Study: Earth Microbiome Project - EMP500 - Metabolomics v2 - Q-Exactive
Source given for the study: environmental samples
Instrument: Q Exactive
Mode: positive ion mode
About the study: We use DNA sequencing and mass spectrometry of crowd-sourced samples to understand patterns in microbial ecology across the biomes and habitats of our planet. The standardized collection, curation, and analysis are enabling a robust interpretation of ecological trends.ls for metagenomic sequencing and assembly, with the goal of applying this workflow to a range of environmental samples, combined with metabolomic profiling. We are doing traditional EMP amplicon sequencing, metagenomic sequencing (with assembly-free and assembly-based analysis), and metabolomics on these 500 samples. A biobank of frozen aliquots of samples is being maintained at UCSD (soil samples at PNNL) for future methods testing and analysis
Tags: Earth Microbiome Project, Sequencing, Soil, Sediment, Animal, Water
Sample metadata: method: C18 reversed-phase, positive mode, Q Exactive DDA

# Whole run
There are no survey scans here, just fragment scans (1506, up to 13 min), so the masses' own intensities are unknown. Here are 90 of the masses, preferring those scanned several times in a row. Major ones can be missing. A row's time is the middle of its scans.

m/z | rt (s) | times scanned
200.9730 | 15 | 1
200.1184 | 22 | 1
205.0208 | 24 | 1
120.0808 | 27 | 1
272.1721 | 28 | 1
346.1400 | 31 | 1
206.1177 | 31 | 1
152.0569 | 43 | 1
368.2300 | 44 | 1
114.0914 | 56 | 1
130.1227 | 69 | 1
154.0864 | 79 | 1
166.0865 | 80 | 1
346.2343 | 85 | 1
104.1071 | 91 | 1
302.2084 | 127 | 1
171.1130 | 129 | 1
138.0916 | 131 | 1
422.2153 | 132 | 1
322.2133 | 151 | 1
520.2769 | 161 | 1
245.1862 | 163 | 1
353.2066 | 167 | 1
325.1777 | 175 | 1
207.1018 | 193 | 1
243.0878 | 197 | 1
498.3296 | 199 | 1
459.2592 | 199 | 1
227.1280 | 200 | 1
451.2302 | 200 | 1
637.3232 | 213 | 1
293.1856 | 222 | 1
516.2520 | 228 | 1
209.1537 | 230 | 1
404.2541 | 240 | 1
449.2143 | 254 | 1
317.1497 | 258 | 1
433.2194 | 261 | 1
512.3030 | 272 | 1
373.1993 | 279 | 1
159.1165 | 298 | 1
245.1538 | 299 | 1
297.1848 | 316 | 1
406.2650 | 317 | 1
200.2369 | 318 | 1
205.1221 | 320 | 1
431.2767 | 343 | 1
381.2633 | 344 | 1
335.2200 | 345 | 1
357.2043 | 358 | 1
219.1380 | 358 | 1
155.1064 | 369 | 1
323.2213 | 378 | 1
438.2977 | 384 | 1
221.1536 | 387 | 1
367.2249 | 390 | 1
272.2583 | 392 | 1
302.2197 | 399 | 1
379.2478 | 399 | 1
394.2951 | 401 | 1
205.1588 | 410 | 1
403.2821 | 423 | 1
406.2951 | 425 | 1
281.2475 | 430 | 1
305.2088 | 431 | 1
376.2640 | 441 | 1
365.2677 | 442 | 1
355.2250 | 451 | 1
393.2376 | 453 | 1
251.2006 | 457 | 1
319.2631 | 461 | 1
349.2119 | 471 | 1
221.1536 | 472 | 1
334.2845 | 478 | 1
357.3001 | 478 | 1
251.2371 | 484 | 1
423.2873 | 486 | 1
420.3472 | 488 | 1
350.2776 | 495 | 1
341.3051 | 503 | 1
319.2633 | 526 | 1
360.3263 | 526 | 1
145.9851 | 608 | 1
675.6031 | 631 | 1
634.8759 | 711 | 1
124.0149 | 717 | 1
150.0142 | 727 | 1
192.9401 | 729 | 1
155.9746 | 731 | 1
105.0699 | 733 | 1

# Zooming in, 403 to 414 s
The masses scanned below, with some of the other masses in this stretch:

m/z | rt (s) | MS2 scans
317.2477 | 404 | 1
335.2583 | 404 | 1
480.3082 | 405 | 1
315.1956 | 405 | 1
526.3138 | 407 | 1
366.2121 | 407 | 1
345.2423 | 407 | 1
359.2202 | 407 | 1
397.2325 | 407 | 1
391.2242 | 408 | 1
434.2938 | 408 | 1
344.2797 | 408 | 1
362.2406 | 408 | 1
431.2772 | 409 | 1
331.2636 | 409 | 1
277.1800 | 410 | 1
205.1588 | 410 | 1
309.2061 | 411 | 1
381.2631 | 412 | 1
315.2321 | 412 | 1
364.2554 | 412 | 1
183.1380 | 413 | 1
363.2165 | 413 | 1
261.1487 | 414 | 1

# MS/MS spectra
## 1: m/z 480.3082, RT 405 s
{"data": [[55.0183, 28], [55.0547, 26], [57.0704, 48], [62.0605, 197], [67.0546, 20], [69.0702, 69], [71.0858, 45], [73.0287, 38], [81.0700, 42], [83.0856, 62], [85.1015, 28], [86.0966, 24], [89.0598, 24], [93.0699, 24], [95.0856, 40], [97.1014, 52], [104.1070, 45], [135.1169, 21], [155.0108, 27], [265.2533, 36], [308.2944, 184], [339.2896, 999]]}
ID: LPE 18:1, C23H46NO7P, [M+H]+; lysophosphatidylethanolamine by its class-specific fragments.
Peaks:
57.0704: C4H9+
62.0605: C2H8NO+
69.0702: C5H9+
71.0858: C5H11+
81.0700: C6H9+
83.0856: C6H11+
95.0856: C7H11+
97.1014: C7H13+
308.2944: C20H38NO+
339.2896: C21H39O3+

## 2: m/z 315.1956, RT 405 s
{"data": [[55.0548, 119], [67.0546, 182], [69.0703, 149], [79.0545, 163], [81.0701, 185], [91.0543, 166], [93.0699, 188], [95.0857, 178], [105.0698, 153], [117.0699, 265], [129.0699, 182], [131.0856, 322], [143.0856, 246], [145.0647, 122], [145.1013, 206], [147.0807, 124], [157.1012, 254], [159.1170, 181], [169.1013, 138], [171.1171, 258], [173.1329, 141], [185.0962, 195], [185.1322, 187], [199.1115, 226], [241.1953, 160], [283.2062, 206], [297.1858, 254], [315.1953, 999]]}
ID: Composition C20H27O3+; not identified further.
Peaks:
55.0548: C4H7+
67.0546: C5H7+
69.0703: C5H9+
79.0545: C6H7+
81.0701: C6H9+
91.0543: C7H7+
93.0699: C7H9+
95.0857: C7H11+
105.0698: C8H9+
117.0699: C9H9+
129.0699: C10H9+
131.0856: C10H11+
143.0856: C11H11+
145.0647: C10H9O+
145.1013: C11H13+
147.0807: C10H11O+
157.1012: C12H13+
159.1170: C12H15+
169.1013: C13H13+
171.1171: C13H15+
173.1329: C13H17+
185.0962: C13H13O+
185.1322: C14H17+
199.1115: C14H15O+
241.1953: C18H25+ loss of C2H2O3
297.1858: C20H25O2+ loss of H2O
315.1953: C20H27O3+ (precursor)

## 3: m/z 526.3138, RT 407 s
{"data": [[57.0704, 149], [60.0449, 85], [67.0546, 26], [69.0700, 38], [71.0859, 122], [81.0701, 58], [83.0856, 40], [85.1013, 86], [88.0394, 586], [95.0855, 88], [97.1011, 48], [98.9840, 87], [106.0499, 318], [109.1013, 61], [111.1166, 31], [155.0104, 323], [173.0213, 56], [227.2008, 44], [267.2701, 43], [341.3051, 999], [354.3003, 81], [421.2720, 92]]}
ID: Tentatively the lipid LPS 18:0 (C24H48NO9P, [M+H]+).
Peaks:
57.0704: C4H9+
60.0449: C2H6NO+
71.0859: C5H11+
81.0701: C6H9+
83.0856: C6H11+
85.1013: C6H13+
88.0394: C3H6NO2+
95.0855: C7H11+
97.1011: C7H13+
98.9840: H4O4P+
106.0499: C3H8NO3+
109.1013: C8H13+
155.0104: C3H8O5P+
173.0213: C3H10O6P+
227.2008: C14H27O2+
341.3051: C21H41O3+
354.3003: C21H40NO3+
421.2720: C21H42O6P+

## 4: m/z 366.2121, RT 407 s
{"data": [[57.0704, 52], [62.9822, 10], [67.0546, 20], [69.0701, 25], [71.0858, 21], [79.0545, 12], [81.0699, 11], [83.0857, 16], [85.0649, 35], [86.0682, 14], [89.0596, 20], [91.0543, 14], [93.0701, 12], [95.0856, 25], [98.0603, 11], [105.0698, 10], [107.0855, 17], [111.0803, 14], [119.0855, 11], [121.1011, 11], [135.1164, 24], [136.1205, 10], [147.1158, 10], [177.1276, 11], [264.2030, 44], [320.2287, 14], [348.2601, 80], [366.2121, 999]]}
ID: Best ion formula, uncertain: C16H32NO8+.
Peaks:
57.0704: C4H9+
67.0546: C5H7+
69.0701: C5H9+
71.0858: C5H11+
79.0545: C6H7+
81.0699: C6H9+
83.0857: C6H11+
85.0649: C5H9O+
89.0596: C4H9O2+
91.0543: C7H7+
93.0701: C7H9+
95.0856: C7H11+
98.0603: C5H8NO+
105.0698: C8H9+
107.0855: C8H11+
111.0803: C7H11O+
119.0855: C9H11+
135.1164: C10H15+
147.1158: C11H15+
177.1276: C12H17O+
366.2121: C16H32NO8+ (precursor)

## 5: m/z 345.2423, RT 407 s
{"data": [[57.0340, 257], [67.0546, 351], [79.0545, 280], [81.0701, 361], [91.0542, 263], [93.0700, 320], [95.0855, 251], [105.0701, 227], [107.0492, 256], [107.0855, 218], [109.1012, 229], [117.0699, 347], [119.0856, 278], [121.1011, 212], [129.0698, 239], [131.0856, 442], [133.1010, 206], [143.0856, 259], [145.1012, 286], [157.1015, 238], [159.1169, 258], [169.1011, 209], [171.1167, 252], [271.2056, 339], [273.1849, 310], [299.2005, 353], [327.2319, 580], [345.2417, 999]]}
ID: Composition C22H33O3+; not identified further.
Peaks:
57.0340: C3H5O+
67.0546: C5H7+
79.0545: C6H7+
81.0701: C6H9+
91.0542: C7H7+
93.0700: C7H9+
95.0855: C7H11+
105.0701: C8H9+
107.0492: C7H7O+
107.0855: C8H11+
109.1012: C8H13+
117.0699: C9H9+
119.0856: C9H11+
129.0698: C10H9+
131.0856: C10H11+
143.0856: C11H11+
145.1012: C11H13+
157.1015: C12H13+
159.1169: C12H15+
169.1011: C13H13+
171.1167: C13H15+
271.2056: C19H27O+ loss of C3H6O2
273.1849: C18H25O2+ loss of C4H8O
299.2005: C20H27O2+ loss of C2H6O
327.2319: C22H31O2+ loss of H2O
345.2417: C22H33O3+ (precursor)

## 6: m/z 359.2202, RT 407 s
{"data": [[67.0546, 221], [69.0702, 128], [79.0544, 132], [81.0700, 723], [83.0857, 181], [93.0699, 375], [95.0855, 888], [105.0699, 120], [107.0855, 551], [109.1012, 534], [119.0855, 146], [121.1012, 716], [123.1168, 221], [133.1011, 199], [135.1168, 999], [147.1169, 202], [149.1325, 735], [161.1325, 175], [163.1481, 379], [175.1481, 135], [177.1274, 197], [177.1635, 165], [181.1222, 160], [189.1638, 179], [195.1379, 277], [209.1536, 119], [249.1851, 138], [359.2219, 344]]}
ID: Best ion formula, uncertain: C22H31O4+.
Peaks:
67.0546: C5H7+
69.0702: C5H9+
79.0544: C6H7+
81.0700: C6H9+
83.0857: C6H11+
93.0699: C7H9+
95.0855: C7H11+
105.0699: C8H9+
107.0855: C8H11+
109.1012: C8H13+
119.0855: C9H11+
123.1168: C9H15+
135.1168: C10H15+
147.1169: C11H15+
149.1325: C11H17+
161.1325: C12H17+
163.1481: C12H19+
175.1481: C13H19+
177.1274: C12H17O+
177.1635: C13H21+
181.1222: C11H17O2+
189.1638: C14H21+
195.1379: C12H19O2+
209.1536: C13H21O2+
249.1851: C16H25O2+
359.2219: C22H31O4+ (precursor)

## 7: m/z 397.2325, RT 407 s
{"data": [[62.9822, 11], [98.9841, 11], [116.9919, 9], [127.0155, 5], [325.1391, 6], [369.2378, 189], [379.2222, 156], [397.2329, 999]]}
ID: Mass differences fit H2O to 379.2222, CO to 369.2378.

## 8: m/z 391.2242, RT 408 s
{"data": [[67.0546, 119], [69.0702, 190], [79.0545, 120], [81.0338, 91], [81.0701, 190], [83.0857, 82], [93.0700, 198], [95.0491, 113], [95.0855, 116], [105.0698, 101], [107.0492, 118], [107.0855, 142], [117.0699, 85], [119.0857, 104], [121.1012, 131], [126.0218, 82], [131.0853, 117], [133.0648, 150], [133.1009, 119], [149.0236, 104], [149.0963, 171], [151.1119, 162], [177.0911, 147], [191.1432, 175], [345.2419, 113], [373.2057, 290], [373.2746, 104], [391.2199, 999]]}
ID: Small ions: 151.1119 C10H15O+, 149.0963 C10H13O+, 131.0853 C10H11+, 119.0857 C9H11+, 117.0699 C9H9+, 107.0855 C8H11+, 107.0492 C7H7O+, 105.0698 C8H9+, 95.0855 C7H11+, 95.0491 C6H7O+, 93.0700 C7H9+, 83.0857 C6H11+, 81.0701 C6H9+, 81.0338 C5H5O+, 79.0545 C6H7+, 69.0702 C5H9+, 67.0546 C5H7+.

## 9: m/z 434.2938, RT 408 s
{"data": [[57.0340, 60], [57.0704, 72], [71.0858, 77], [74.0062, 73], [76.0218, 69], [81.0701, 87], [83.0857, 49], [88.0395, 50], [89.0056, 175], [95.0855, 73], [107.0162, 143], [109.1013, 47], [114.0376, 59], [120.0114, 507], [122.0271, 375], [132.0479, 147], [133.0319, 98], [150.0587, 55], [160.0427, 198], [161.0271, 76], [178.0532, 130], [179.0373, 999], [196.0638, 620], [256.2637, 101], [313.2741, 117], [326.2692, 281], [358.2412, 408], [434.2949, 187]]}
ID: Tentatively CCCCCCCCCCCCCCCC(=O)NC(CSCC(O)CO)C(=O)O or a related isomer (C22H43NO5S, [M+H]+).
Peaks:
57.0340: C3H5O+
57.0704: C4H9+
71.0858: C5H11+
74.0062: C2H4NS+
76.0218: C2H6NS+
81.0701: C6H9+
83.0857: C6H11+
88.0395: C3H6NO2+
89.0056: C3H5OS+
95.0855: C7H11+
107.0162: C3H7O2S+
109.1013: C8H13+
114.0376: C5H8NS+
120.0114: C3H6NO2S+
122.0271: C3H8NO2S+
132.0479: C5H10NOS+
133.0319: C5H9O2S+
150.0587: C5H12NO2S+
160.0427: C6H10NO2S+
161.0271: C6H9O3S+
178.0532: C6H12NO3S+
179.0373: C6H11O4S+
196.0638: C6H14NO4S+
256.2637: C16H34NO+
313.2741: C19H37O3+
326.2692: C19H36NO3+
358.2412: C19H36NO3S+ loss of C3H8O2
434.2949: C22H44NO5S+ (precursor)

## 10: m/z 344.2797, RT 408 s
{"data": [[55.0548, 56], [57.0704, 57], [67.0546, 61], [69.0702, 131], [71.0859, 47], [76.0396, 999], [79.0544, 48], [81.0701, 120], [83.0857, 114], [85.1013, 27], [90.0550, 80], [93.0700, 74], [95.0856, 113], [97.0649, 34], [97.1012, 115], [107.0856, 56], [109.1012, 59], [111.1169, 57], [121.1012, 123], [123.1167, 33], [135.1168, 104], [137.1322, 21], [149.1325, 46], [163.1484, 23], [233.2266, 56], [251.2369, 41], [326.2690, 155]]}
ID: Composition C19H38NO4+; not identified further.
Peaks:
55.0548: C4H7+
57.0704: C4H9+
67.0546: C5H7+
69.0702: C5H9+
71.0859: C5H11+
76.0396: C2H6NO2+
79.0544: C6H7+
81.0701: C6H9+
83.0857: C6H11+
90.0550: C3H8NO2+
93.0700: C7H9+
95.0856: C7H11+
97.1012: C7H13+
107.0856: C8H11+
109.1012: C8H13+
111.1169: C8H15+
135.1168: C10H15+
149.1325: C11H17+
233.2266: C17H29+
251.2369: C17H31O+ loss of C2H7NO3
326.2690: C19H36NO3+ loss of H2O

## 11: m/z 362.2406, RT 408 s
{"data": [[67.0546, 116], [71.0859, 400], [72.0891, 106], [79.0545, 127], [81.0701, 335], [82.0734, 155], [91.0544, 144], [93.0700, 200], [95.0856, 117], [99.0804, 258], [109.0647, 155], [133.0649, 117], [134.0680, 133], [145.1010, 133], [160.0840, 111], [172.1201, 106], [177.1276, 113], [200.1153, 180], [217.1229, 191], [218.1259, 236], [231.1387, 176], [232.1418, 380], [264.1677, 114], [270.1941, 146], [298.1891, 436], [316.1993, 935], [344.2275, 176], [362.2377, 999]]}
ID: Best ion formula, uncertain: C22H33O4+. What was isolated is the M+1 isotope of that ion.

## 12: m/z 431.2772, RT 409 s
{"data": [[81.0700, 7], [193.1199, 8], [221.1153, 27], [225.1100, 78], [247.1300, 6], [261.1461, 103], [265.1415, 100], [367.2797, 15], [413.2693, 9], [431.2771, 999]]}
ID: Best ion formula, uncertain: C24H40NaO5+.
Peaks:
81.0700: C6H9+
193.1199: C10H18NaO2+
221.1153: C11H18NaO3+
225.1100: C10H18NaO4+
247.1300: C13H20NaO3+
261.1461: C14H22NaO3+
265.1415: C13H22NaO4+
431.2771: C24H40NaO5+ (precursor)

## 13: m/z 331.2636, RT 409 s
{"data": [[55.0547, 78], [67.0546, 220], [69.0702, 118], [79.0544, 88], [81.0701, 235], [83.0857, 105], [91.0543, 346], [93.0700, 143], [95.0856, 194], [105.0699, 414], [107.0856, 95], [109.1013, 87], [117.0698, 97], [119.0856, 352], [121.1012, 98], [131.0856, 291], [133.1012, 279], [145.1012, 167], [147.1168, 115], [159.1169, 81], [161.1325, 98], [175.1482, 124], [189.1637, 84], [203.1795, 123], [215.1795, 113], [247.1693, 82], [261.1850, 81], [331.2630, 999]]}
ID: Likely formula C22H34O2 ([M+H]+, ion C22H35O2+).
Peaks:
55.0547: C4H7+
67.0546: C5H7+
69.0702: C5H9+
79.0544: C6H7+
81.0701: C6H9+
83.0857: C6H11+
91.0543: C7H7+
93.0700: C7H9+
95.0856: C7H11+
105.0699: C8H9+
107.0856: C8H11+
109.1013: C8H13+
117.0698: C9H9+
119.0856: C9H11+
131.0856: C10H11+
145.1012: C11H13+
147.1168: C11H15+
159.1169: C12H15+
161.1325: C12H17+
175.1482: C13H19+
189.1637: C14H21+
203.1795: C15H23+
215.1795: C16H23+
247.1693: C16H23O2+ loss of C6H12
261.1850: C17H25O2+ loss of C5H10
331.2630: C22H35O2+ (precursor)

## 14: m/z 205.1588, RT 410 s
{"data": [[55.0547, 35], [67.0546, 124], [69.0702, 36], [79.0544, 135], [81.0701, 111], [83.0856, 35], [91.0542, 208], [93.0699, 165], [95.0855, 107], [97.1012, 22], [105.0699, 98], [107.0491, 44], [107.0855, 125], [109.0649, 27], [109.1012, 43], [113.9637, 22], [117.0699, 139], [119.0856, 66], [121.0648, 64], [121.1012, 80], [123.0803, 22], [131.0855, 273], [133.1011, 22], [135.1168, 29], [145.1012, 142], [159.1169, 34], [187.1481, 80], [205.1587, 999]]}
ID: Composition C14H21O+; not identified further.
Peaks:
55.0547: C4H7+
67.0546: C5H7+
69.0702: C5H9+
79.0544: C6H7+
81.0701: C6H9+
83.0856: C6H11+
91.0542: C7H7+
93.0699: C7H9+
95.0855: C7H11+
97.1012: C7H13+
105.0699: C8H9+
107.0491: C7H7O+ loss of C7H14
107.0855: C8H11+ loss of C6H10O
109.0649: C7H9O+ loss of C7H12
109.1012: C8H13+ loss of C6H8O
117.0699: C9H9+ loss of C5H12O
119.0856: C9H11+ loss of C5H10O
121.0648: C8H9O+ loss of C6H12
123.0803: C8H11O+ loss of C6H10
131.0855: C10H11+ loss of C4H10O
135.1168: C10H15+ loss of C4H6O
145.1012: C11H13+ loss of C3H8O
159.1169: C12H15+ loss of C2H6O
187.1481: C14H19+ loss of H2O
205.1587: C14H21O+ (precursor)

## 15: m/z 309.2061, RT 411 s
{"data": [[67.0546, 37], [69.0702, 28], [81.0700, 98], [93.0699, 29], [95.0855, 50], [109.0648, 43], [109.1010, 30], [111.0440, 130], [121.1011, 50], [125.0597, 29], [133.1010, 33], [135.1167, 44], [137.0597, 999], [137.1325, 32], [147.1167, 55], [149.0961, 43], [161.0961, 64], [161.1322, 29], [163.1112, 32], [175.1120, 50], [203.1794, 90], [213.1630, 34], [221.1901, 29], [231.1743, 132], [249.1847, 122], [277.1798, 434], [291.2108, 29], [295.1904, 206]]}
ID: Likely formula C18H28O4 ([M+H]+, ion C18H29O4+).
Peaks:
81.0700: C6H9+
95.0855: C7H11+
109.0648: C7H9O+
111.0440: C6H7O2+
135.1167: C10H15+
137.0597: C8H9O2+
147.1167: C11H15+
149.0961: C10H13O+
161.0961: C11H13O+
175.1120: C12H15O+
203.1794: C15H23+
231.1743: C16H23O+ loss of C2H6O3
249.1847: C16H25O2+ loss of C2H4O2
277.1798: C17H25O3+ loss of CH4O
295.1904: C17H27O4+ loss of CH2

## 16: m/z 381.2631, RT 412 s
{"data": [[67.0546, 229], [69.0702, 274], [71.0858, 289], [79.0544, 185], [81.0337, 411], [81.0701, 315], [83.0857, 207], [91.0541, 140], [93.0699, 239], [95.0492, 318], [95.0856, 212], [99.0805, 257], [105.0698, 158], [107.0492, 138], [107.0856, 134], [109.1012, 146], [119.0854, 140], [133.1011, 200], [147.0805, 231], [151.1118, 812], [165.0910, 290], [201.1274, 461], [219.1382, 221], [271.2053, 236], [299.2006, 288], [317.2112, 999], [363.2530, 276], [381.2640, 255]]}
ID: Best ion formula, uncertain: C22H37O5+.
Peaks:
67.0546: C5H7+
69.0702: C5H9+
71.0858: C5H11+
79.0544: C6H7+
81.0337: C5H5O+
81.0701: C6H9+
83.0857: C6H11+
91.0541: C7H7+
93.0699: C7H9+
95.0492: C6H7O+
95.0856: C7H11+
99.0805: C6H11O+
105.0698: C8H9+
107.0492: C7H7O+
107.0856: C8H11+
109.1012: C8H13+
119.0854: C9H11+
147.0805: C10H11O+
151.1118: C10H15O+
165.0910: C10H13O2+
201.1274: C14H17O+
219.1382: C14H19O2+
271.2053: C19H27O+
299.2006: C20H27O2+
317.2112: C20H29O3+
363.2530: C22H35O4+ loss of H2O
381.2640: C22H37O5+ (precursor)

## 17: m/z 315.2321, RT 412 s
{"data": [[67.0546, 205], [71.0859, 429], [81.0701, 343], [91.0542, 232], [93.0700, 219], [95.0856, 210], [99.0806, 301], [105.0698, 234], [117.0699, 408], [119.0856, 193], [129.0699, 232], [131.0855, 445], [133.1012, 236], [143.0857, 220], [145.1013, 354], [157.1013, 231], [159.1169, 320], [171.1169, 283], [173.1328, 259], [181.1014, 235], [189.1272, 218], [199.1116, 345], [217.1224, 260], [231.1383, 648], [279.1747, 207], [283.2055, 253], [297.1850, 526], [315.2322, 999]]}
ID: Composition C21H31O2+; not identified further.
Peaks:
67.0546: C5H7+
71.0859: C5H11+
81.0701: C6H9+
91.0542: C7H7+
93.0700: C7H9+
95.0856: C7H11+
99.0806: C6H11O+
105.0698: C8H9+
117.0699: C9H9+
119.0856: C9H11+
129.0699: C10H9+
131.0855: C10H11+
143.0857: C11H11+
145.1013: C11H13+
157.1013: C12H13+
159.1169: C12H15+
171.1169: C13H15+
173.1328: C13H17+
189.1272: C13H17O+
199.1116: C14H15O+
217.1224: C14H17O2+ loss of C7H14
231.1383: C15H19O2+ loss of C6H12
283.2055: C20H27O+ loss of CH4O
315.2322: C21H31O2+ (precursor)

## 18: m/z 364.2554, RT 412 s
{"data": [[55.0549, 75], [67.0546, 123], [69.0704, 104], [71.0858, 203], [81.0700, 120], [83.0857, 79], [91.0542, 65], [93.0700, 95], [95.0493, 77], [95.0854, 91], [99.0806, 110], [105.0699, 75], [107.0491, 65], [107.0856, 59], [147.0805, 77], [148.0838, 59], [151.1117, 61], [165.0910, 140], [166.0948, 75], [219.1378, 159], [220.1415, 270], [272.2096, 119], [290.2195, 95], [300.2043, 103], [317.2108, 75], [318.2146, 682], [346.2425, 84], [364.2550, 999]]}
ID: Mass differences fit C2H6O to 318.2146. Small ions: 151.1117 C10H15O+, 107.0856 C8H11+, 107.0491 C7H7O+, 105.0699 C8H9+, 99.0806 C6H11O+, 95.0854 C7H11+, 95.0493 C6H7O+, 93.0700 C7H9+, 91.0542 C7H7+, 83.0857 C6H11+, 81.0700 C6H9+, 71.0858 C5H11+, 69.0704 C5H9+, 67.0546 C5H7+, 55.0549 C4H7+.

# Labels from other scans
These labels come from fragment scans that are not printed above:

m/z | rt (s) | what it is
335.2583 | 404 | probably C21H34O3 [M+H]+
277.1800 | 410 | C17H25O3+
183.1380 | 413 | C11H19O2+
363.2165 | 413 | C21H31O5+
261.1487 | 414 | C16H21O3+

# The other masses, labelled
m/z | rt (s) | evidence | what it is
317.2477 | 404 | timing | probably [M+H-H2O]+ of the molecule that gives 335.2583 (C21H34O3)
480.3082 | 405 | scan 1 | LPE 18:1, C23H46NO7P [M+H]+
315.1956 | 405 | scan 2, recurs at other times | C20H27O3+ (perhaps background, or a peak's tail)
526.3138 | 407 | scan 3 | tentatively LPS 18:0, C24H48NO9P [M+H]+
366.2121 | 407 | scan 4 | tentatively C16H32NO8+
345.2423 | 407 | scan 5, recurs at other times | C22H33O3+ (perhaps background, or a peak's tail)
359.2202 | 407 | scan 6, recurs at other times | tentatively C22H31O4+ (perhaps background, or a peak's tail)
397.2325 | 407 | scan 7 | unassigned
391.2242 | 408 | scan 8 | unassigned
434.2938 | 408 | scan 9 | tentatively CCCCCCCCCCCCCCCC(=O)NC(CSCC(O)CO)C(=O)O or an isomer, C22H43NO5S [M+H]+
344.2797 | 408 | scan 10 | C19H38NO4+
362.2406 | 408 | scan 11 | perhaps an isotope peak of C22H33O4+
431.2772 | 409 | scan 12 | tentatively C24H40NaO5+
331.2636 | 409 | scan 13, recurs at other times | probably C22H34O2 [M+H]+ (perhaps background, or a peak's tail)
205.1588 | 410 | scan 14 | C14H21O+
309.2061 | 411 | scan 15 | probably C18H28O4 [M+H]+
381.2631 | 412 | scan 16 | tentatively C22H37O5+
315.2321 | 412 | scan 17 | C21H31O2+
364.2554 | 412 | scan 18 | unassigned

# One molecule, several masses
- At 404 s, 2 masses probably come from one molecule, C21H34O3: 335.2583 [M+H]+ and 317.2477 [M+H-H2O]+.